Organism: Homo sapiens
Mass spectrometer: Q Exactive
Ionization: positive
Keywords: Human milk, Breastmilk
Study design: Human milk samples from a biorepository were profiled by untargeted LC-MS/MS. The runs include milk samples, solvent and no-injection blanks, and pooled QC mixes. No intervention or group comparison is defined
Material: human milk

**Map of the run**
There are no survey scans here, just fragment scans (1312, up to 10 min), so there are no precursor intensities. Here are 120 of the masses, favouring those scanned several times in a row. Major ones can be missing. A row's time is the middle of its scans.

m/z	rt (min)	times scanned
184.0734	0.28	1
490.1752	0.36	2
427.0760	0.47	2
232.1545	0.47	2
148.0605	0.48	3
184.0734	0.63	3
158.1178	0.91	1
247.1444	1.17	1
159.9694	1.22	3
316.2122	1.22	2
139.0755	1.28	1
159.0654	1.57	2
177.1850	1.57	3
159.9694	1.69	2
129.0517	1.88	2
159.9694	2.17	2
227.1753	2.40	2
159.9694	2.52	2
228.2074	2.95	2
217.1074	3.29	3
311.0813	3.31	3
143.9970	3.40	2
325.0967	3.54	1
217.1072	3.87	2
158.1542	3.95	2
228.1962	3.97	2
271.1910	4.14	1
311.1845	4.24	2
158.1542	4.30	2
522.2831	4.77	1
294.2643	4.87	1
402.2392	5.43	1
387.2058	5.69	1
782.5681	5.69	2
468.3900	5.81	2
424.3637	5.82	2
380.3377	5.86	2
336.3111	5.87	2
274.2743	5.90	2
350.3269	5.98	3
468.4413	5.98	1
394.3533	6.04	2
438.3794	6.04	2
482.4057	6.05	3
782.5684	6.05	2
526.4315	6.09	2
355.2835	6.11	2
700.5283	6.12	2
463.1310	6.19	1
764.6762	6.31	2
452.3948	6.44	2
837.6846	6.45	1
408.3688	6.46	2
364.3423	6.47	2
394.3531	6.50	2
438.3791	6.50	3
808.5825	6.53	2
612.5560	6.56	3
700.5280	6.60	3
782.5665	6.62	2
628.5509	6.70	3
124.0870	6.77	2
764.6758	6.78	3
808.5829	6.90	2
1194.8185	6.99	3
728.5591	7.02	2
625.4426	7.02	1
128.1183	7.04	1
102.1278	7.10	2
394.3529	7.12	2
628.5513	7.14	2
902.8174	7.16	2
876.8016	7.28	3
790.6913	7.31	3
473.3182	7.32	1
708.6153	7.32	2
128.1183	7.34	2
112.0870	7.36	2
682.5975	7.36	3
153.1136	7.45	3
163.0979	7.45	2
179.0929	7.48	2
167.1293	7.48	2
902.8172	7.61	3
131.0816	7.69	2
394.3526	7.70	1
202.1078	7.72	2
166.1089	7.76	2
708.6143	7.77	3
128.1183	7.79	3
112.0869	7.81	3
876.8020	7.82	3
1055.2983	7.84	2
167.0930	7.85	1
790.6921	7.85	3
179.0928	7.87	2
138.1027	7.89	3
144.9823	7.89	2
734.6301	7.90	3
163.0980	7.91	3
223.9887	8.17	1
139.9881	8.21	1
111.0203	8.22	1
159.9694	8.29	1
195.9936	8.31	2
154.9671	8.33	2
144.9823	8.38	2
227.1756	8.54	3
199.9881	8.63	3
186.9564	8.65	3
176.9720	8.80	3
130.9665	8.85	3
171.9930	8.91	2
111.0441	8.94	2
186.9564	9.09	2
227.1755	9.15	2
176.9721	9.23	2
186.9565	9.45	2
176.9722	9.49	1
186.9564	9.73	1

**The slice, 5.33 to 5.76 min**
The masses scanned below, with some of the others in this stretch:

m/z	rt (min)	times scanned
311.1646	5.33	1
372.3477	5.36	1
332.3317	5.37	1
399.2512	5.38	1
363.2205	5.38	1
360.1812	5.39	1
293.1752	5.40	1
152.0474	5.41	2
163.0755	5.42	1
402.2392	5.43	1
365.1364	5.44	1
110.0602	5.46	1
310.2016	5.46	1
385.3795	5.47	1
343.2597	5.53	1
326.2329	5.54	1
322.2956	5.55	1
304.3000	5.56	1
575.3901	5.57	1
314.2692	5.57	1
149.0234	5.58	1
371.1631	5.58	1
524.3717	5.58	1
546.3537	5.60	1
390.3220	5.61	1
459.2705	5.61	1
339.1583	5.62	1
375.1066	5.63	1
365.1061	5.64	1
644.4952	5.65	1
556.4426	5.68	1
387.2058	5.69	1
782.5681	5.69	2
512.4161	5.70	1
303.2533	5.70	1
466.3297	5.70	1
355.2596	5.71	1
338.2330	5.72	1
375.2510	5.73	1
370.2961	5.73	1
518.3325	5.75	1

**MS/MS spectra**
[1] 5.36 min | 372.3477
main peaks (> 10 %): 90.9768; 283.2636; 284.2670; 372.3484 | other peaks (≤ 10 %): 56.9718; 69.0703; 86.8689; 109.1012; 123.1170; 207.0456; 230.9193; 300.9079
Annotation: Ion formula probably C22H46NO3+. This scan alone may not settle the call. Estimated probability 0.75.
Peak formulas, by exact mass: m/z 69.0703 C5H9+; m/z 109.1012 C8H13+; m/z 123.1170 C9H15+; m/z 283.2636 C18H35O2+ (loss of C4H11NO); m/z 372.3484 precursor

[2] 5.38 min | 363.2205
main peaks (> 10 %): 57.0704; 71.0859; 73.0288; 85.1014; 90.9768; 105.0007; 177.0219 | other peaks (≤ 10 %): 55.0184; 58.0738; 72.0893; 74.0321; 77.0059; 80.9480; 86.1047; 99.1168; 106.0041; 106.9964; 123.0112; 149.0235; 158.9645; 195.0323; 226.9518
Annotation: Ion formula probably C18H35O5S+. Estimated probability 0.80.
Structure candidates for C18H34O5S [M+H]+, most likely first: CCCCCCCCCCCCOC(=O)CCS(=O)CCC(=O)O (in silico) 0.17; not listed 0.83
Peak formulas, by exact mass: m/z 55.0184 C3H3O+; m/z 57.0704 C4H9+; m/z 71.0859 C5H11+; m/z 73.0288 C3H5O2+; m/z 85.1014 C6H13+; m/z 105.0007 C3H5O2S+; m/z 177.0219 C6H9O4S+ (loss of C12H26O)

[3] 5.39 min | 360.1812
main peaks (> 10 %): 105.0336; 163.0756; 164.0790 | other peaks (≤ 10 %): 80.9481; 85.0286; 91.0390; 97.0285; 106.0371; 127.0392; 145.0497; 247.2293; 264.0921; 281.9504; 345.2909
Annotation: Tentatively Di(propylene glycol) dibenzoate, CC(COCC(C)OC(=O)c1ccccc1)OC(=O)c1ccccc1 (C20H22O5, [M+NH4]+). Estimated probability 0.62.
Structure candidates for C20H22O5 [M+NH4]+, most likely first: Di(propylene glycol) dibenzoate, CC(COCC(C)OC(=O)c1ccccc1)OC(=O)c1ccccc1 0.62; 2-(2-benzoyloxypropoxy)propyl benzoate, CC(COC(=O)c1ccccc1)OCC(C)OC(=O)c1ccccc1 0.14; 2-(1-benzoyloxypropan-2-yloxy)propyl benzoate, CC(COC(=O)c1ccccc1)OC(C)COC(=O)c1ccccc1 0.06; 3-(3-benzoyloxypropoxy)propyl benzoate, O=C(OCCCOCCCOC(=O)c1ccccc1)c1ccccc1 0.04; not listed 0.14
Peak formulas, by exact mass: m/z 85.0286 C4H5O2+; m/z 105.0336 C7H5O+; m/z 145.0497 C6H9O4+; m/z 163.0756 C10H11O2+ (loss of C10H15NO3)

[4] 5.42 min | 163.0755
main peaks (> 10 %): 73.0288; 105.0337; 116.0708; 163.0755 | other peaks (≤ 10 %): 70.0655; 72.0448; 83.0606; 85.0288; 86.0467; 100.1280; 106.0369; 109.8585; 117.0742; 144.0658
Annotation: Tentatively Benzoylacetone, CC(=O)CC(=O)c1ccccc1 (C10H10O2, [M+H]+). This scan alone may not settle the call. Estimated probability 0.66.
Structure candidates for C10H10O2 [M+H]+, most likely first: Benzoylacetone, CC(=O)CC(=O)c1ccccc1 0.66; not listed 0.34
Peak formulas, by exact mass: m/z 73.0288 C3H5O2+ (loss of C7H6); m/z 85.0288 C4H5O2+ (loss of C6H6); m/z 105.0337 C7H5O+ (loss of C3H6O); m/z 163.0755 precursor

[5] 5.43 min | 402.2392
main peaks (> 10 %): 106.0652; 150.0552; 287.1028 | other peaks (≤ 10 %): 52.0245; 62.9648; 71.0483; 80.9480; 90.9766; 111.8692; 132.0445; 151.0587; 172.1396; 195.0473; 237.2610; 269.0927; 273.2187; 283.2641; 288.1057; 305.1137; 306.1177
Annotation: Likely formula C22H28N2O4 ([M+NH4]+, ion C22H32N3O4+). Estimated probability 0.82. Class: Benzene and substituted derivatives.
Structure candidates for C22H28N2O4 [M+NH4]+, most likely first: CC(C)OC(=O)Nc1ccc(Cc2ccc(NC(=O)OC(C)(C)C)cc2)cc1 (in silico) 0.17; not listed 0.83
Peak formulas, by exact mass: m/z 106.0652 C7H8N+; m/z 132.0445 C8H6NO+; m/z 150.0552 C8H8NO2+; m/z 287.1028 C15H15N2O4+ (loss of C7H17N)

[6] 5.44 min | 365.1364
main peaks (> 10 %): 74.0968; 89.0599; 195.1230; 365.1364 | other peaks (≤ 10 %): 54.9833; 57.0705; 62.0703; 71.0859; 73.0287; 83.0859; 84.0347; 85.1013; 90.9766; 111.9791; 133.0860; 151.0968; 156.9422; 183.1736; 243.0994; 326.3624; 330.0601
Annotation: Comes out with scan 3, and the two masses fit one molecule, C20H22O5, as [M+NH4]+ there and [M+Na]+ here. The ion is then C20H22NaO5+.
Peak formulas, by exact mass: m/z 57.0705 C4H9+; m/z 71.0859 C5H11+; m/z 73.0287 C3H5O2+; m/z 83.0859 C6H11+; m/z 85.1013 C6H13+; m/z 111.9791 C4O4+•; m/z 151.0968 C6H15O4+; m/z 243.0994 C13H16NaO3+ (loss of C7H6O2); m/z 365.1364 precursor

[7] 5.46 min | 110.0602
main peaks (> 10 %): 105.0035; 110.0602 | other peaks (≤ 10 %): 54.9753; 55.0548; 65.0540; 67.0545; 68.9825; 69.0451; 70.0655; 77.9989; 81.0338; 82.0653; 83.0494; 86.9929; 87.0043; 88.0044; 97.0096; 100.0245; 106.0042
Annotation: Composition C6H8NO+; not identified further. This scan alone may not settle the call.

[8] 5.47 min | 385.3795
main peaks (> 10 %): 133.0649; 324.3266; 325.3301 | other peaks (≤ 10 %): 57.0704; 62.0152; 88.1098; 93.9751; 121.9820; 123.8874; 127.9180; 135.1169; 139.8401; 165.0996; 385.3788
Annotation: [M+H]+ of C23H48N2O2; a weak lead is N,N-dimethyl-3-(octadecanoylamino)propan-1-amine oxide, CCCCCCCCCCCCCCCCCC(=O)NCCC[N+](C)(C)[O-] or something close to it. Estimated probability 0.57. Class: Fatty Acyls.
Peak formulas, by exact mass: m/z 57.0704 C4H9+; m/z 135.1169 C10H15+; m/z 324.3266 C21H42NO+ (loss of C2H7NO); m/z 385.3788 precursor

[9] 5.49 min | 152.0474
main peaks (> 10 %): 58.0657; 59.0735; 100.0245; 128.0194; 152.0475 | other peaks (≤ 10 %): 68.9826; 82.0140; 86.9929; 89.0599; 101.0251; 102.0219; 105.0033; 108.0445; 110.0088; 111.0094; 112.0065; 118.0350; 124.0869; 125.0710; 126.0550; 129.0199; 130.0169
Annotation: Ion formula probably C6H11KNO+. This ion alone may not settle the call.

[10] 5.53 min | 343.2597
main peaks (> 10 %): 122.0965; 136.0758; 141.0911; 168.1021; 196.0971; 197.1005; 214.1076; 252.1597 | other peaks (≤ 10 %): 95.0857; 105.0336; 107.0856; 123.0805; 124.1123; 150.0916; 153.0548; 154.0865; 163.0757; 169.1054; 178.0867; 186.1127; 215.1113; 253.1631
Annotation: Likely formula C18H31NO4 ([M+NH4]+, ion C18H35N2O4+). Estimated probability 0.99.
Peak formulas, by exact mass: m/z 95.0857 C7H11+; m/z 107.0856 C8H11+; m/z 122.0965 C8H12N+; m/z 123.0805 C8H11O+; m/z 136.0758 C8H10NO+; m/z 141.0911 C8H13O2+; m/z 150.0916 C9H12NO+; m/z 154.0865 C8H12NO2+ (loss of C10H23NO2); m/z 163.0757 C10H11O2+; m/z 168.1021 C9H14NO2+ (loss of C9H21NO2); m/z 178.0867 C10H12NO2+; m/z 186.1127 C9H16NO3+ (loss of C9H19NO); m/z 214.1076 C10H16NO4+ (loss of C8H19N)

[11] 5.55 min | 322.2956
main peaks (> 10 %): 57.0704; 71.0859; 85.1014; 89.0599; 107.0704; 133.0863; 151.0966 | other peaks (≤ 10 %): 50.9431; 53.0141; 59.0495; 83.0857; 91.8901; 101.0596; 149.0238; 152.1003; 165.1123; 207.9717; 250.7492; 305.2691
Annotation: [M+NH4]+ of C17H36O4; probably 2-[2-(2-undecoxyethoxy)ethoxy]ethanol, CCCCCCCCCCCOCCOCCOCCO or a near isomer. Estimated probability 0.72. Class: Organooxygen compounds.
Peak formulas, by exact mass: m/z 57.0704 C4H9+; m/z 59.0495 C3H7O+; m/z 71.0859 C5H11+; m/z 83.0857 C6H11+; m/z 85.1014 C6H13+; m/z 101.0596 C5H9O2+; m/z 107.0704 C4H11O3+; m/z 151.0966 C6H15O4+ (loss of C11H25N); m/z 165.1123 C7H17O4+ (loss of C10H23N); m/z 305.2691 C17H37O4+ (loss of NH3)

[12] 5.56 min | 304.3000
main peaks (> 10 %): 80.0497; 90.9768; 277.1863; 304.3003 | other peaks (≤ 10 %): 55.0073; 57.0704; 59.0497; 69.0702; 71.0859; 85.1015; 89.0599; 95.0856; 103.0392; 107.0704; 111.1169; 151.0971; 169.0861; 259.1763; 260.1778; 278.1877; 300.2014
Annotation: Composition C21H38N+; not identified further. This scan alone may not settle the call. Much of the strong signal is not assigned to this ion.

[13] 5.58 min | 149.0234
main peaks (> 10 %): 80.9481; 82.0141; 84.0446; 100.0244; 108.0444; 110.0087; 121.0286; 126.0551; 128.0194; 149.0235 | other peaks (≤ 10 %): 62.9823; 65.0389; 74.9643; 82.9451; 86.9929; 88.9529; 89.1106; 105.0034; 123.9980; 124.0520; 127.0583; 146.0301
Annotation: Composition C8H5O3+; not identified further. This scan alone may not settle the call. Much of the strong signal is not assigned to this ion.

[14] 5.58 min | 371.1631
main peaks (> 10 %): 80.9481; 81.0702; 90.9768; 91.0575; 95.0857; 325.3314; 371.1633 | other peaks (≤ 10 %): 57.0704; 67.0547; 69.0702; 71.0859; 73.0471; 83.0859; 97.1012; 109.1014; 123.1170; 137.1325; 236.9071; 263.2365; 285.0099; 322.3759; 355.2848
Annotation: Low-mass fragments fit 137.1325 C10H17+, 123.1170 C9H15+, 109.1014 C8H13+, 97.1012 C7H13+, 95.0857 C7H11+, 83.0859 C6H11+, 81.0702 C6H9+, 71.0859 C5H11+, 69.0702 C5H9+, 67.0547 C5H7+, 57.0704 C4H9+.

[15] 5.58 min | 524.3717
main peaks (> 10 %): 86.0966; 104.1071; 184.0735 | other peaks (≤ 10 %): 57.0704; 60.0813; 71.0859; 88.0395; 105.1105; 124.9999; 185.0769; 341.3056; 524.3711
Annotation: [M+H]+ of LPC 18:0, C26H54NO7P (rule-based lipid annotation). The spectrum gives chain length, not branching or attachment site.
Peak formulas, by exact mass: m/z 60.0813 C3H10N+; m/z 86.0966 C5H12N+; m/z 104.1071 C5H14NO+; m/z 124.9999 C2H6O4P+; m/z 184.0735 C5H15NO4P+; m/z 524.3711 precursor

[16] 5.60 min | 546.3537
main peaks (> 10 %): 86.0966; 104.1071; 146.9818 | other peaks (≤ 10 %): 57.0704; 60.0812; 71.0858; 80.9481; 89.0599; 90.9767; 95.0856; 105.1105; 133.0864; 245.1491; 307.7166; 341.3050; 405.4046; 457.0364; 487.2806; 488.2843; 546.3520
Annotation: Comes out with scan 15, and together they fit one molecule, C26H54NO7P, as [M+H]+ there and [M+Na]+ here. So this ion is probably C26H54NNaO7P+.
Peak formulas, by exact mass: m/z 86.0966 C5H12N+; m/z 104.1071 C5H14NO+; m/z 146.9818 C2H5NaO4P+; m/z 341.3050 C21H41O3+; m/z 487.2806 C23H45NaO7P+ (loss of C3H9N); m/z 546.3520 precursor

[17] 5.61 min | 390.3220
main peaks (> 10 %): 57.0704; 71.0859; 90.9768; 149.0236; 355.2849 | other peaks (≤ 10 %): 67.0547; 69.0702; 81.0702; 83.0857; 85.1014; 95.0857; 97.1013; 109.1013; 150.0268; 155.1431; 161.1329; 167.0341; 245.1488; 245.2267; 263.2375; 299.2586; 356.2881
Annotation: Likely formula C21H40O5 ([M+NH4]+, ion C21H44NO5+).

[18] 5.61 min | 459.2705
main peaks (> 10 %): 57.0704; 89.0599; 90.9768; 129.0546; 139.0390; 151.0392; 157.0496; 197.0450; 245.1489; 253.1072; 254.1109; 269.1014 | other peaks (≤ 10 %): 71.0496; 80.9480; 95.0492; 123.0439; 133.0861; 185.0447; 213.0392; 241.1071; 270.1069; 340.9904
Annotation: Low-mass fragments fit 157.0496 C7H9O4+, 139.0390 C7H7O3+, 133.0861 C6H13O3+, 129.0546 C6H9O3+, 123.0439 C7H7O2+, 95.0492 C6H7O+, 89.0599 C4H9O2+, 71.0496 C4H7O+, 57.0704 C4H9+.

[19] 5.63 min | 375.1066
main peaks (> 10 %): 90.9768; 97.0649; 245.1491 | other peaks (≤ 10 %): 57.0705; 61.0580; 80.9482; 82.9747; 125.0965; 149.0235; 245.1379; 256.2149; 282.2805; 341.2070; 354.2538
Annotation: Low-mass fragments fit 125.0965 C8H13O+, 97.0649 C6H9O+.

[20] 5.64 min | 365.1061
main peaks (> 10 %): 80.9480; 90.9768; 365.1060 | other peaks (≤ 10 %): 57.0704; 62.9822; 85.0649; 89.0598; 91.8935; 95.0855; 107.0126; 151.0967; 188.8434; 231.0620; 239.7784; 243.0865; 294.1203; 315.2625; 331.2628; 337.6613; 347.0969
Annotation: Ion formula probably C12H22NaO11+. This scan alone may not settle the call.

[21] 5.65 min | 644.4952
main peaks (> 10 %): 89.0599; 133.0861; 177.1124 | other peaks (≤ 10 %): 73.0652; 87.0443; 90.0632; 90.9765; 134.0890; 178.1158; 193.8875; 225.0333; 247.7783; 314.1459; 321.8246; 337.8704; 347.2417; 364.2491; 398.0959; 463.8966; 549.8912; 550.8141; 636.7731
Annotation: Likely formula C32H66O11 ([M+NH4]+, ion C32H70NO11+). Estimated probability 0.86. Class: Organooxygen compounds.
Structure candidates for C32H66O11 [M+NH4]+, most likely first: CCCCCCCCCCCCOCCOCCOCCOCCOCCOCCOCCOCCOCCOCCO 0.37; CC(C)CC(C)CC(CC(C)C)OCCOCCOCCOCCOCCOCCOCCOCCOCCOCCO 0.06; CCCCCCCCCCC(C)OCCOCCOCCOCCOCCOCCOCCOCCOCCOCCO (in silico) 0.04; not listed 0.53
Peak formulas, by exact mass: m/z 87.0443 C4H7O2+; m/z 89.0599 C4H9O2+; m/z 133.0861 C6H13O3+; m/z 177.1124 C8H17O4+

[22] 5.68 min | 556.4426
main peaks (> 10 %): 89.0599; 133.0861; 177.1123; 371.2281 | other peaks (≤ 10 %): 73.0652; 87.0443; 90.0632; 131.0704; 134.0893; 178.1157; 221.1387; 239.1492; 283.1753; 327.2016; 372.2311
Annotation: [M+NH4]+ of C28H58O9; probably Octaethylene glycol monododecyl ether, CCCCCCCCCCCCOCCOCCOCCOCCOCCOCCOCCOCCO or a near isomer. Estimated probability 0.74. Class: Organooxygen compounds.
Peak formulas, by exact mass: m/z 89.0599 C4H9O2+; m/z 133.0861 C6H13O3+; m/z 177.1123 C8H17O4+; m/z 371.2281 C16H35O9+ (loss of C12H27N)

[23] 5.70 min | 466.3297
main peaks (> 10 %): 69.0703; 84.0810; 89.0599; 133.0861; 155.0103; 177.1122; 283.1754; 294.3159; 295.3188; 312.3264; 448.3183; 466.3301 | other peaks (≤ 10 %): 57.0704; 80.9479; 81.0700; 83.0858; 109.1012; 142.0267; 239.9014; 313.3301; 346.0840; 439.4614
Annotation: Tentatively the lipid LPE O-18:1 (C23H48NO6P, [M+H]+). Estimated probability 0.62.
Peak formulas, by exact mass: m/z 57.0704 C4H9+; m/z 69.0703 C5H9+; m/z 81.0700 C6H9+; m/z 83.0858 C6H11+; m/z 84.0810 C5H10N+; m/z 109.1012 C8H13+; m/z 142.0267 C2H9NO4P+; m/z 155.0103 C3H8O5P+; m/z 294.3159 C20H40N+ (loss of C3H9O6P); m/z 312.3264 C20H42NO+ (loss of C3H7O5P); m/z 448.3183 C23H47NO5P+ (loss of H2O); m/z 466.3301 precursor

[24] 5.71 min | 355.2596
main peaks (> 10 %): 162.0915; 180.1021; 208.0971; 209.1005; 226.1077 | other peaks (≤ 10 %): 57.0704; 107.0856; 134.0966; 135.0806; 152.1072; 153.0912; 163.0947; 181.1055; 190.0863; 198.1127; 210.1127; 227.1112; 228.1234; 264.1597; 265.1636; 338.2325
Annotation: Likely formula C19H31NO4 ([M+NH4]+, ion C19H35N2O4+). Much of the strong signal is not assigned to this ion.

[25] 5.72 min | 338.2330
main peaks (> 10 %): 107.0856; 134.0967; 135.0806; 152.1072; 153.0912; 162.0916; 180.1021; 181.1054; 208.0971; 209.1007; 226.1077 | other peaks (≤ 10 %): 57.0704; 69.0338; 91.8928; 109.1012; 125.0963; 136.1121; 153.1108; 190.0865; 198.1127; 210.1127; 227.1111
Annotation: Appears at about the same time as scan 24, and the two masses fit one molecule, C19H31NO4, as [M+NH4]+ there and [M+H]+ here. That would make the ion C19H32NO4+.
Peak formulas, by exact mass: m/z 57.0704 C4H9+; m/z 107.0856 C8H11+; m/z 125.0963 C8H13O+; m/z 134.0967 C9H12N+; m/z 135.0806 C9H11O+; m/z 152.1072 C9H14NO+ (loss of C10H18O3); m/z 153.0912 C9H13O2+ (loss of C10H19NO2); m/z 162.0916 C10H12NO+ (loss of C9H20O3); m/z 180.1021 C10H14NO2+ (loss of C9H18O2); m/z 198.1127 C10H16NO3+ (loss of C9H16O); m/z 208.0971 C11H14NO3+ (loss of C8H18O); m/z 226.1077 C11H16NO4+ (loss of C8H16)

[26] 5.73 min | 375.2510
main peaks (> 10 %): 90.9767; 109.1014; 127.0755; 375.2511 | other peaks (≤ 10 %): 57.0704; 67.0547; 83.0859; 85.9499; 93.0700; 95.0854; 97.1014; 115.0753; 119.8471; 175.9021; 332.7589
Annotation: Composition C21H36NaO4+; not identified further. This ion alone may not settle the call. Estimated probability 0.91.
Peak formulas, by exact mass: m/z 57.0704 C4H9+; m/z 67.0547 C5H7+; m/z 83.0859 C6H11+; m/z 93.0700 C7H9+; m/z 95.0854 C7H11+; m/z 97.1014 C7H13+; m/z 109.1014 C8H13+; m/z 115.0753 C6H11O2+; m/z 127.0755 C7H11O2+; m/z 375.2511 precursor

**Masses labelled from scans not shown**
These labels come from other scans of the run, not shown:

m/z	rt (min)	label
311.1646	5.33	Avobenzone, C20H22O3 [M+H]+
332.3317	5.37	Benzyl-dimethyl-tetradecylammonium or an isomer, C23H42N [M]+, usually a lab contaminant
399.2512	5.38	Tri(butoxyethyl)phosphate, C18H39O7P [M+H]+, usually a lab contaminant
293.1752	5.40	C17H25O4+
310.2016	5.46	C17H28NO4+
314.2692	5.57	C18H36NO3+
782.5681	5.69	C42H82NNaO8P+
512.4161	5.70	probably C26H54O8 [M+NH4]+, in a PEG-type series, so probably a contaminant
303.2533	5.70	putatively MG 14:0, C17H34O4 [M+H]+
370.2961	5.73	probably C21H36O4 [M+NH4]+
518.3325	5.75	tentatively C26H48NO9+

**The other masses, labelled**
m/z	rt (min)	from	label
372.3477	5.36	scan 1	tentatively C22H46NO3+
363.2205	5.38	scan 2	tentatively C18H35O5S+
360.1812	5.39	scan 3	tentatively Di(propylene glycol) dibenzoate, C20H22O5 [M+NH4]+, usually a lab contaminant
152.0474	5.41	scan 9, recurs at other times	tentatively C6H11KNO+ (perhaps background, or a peak's tail)
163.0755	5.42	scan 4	tentatively Benzoylacetone, C10H10O2 [M+H]+
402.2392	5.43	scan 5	probably C22H28N2O4 [M+NH4]+
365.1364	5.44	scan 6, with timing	probably [M+Na]+ of the molecule that gives 360.1812 (tentatively Di(propylene glycol) dibenzoate), usually a lab contaminant
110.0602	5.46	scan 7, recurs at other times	probably C6H8NO+ (perhaps background, or a peak's tail)
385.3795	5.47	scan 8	tentatively N,N-dimethyl-3-(octadecanoylamino)propan-1-amine oxide or an isomer, C23H48N2O2 [M+H]+, usually a lab contaminant
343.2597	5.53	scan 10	probably C18H31NO4 [M+NH4]+
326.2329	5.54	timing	probably [M+H]+ of the molecule that gives 343.2597 (C18H31NO4)
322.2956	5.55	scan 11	likely 2-[2-(2-undecoxyethoxy)ethoxy]ethanol or an isomer, C17H36O4 [M+NH4]+, usually a lab contaminant
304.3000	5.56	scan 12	probably C21H38N+ (the spectrum may be mixed)
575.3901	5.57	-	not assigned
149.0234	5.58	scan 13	probably C8H5O3+ (the spectrum may be mixed)
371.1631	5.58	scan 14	not assigned
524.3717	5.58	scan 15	LPC 18:0, C26H54NO7P [M+H]+
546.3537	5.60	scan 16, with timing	probably [M+Na]+ of the molecule that gives 524.3717 (LPC 18:0)
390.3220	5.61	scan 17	probably C21H40O5 [M+NH4]+
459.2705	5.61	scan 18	not assigned
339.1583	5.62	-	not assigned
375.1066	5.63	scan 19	not assigned
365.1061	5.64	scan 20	tentatively C12H22NaO11+
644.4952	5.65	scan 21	probably C32H66O11 [M+NH4]+
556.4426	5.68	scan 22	likely Octaethylene glycol monododecyl ether or an isomer, C28H58O9 [M+NH4]+, usually a lab contaminant
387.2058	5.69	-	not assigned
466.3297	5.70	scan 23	tentatively LPE O-18:1, C23H48NO6P [M+H]+
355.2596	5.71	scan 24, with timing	probably [M+NH4]+ of the molecule that gives 338.2330 (C19H31NO4)
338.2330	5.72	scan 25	probably C19H31NO4 [M+H]+
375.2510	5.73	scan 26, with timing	probably [M+Na]+ of the molecule that gives 370.2961 (C21H36O4)

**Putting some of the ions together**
- At 5.39 min, 2 masses probably come from one molecule, tentatively Di(propylene glycol) dibenzoate (C20H22O5), usually a lab contaminant: 360.1812 [M+NH4]+ and 365.1364 [M+Na]+.
- At 5.53 min, 2 masses probably come from one molecule, C18H31NO4: 343.2597 [M+NH4]+ and 326.2329 [M+H]+.
- At 5.58 min, 2 masses probably come from one molecule, LPC 18:0 (C26H54NO7P): 524.3717 [M+H]+ and 546.3537 [M+Na]+.
- At 5.72 min, 2 masses probably come from one molecule, C19H31NO4: 338.2330 [M+H]+ and 355.2596 [M+NH4]+.
- At 5.73 min, 2 masses probably come from one molecule, C21H36O4: 370.2961 [M+NH4]+ and 375.2510 [M+Na]+.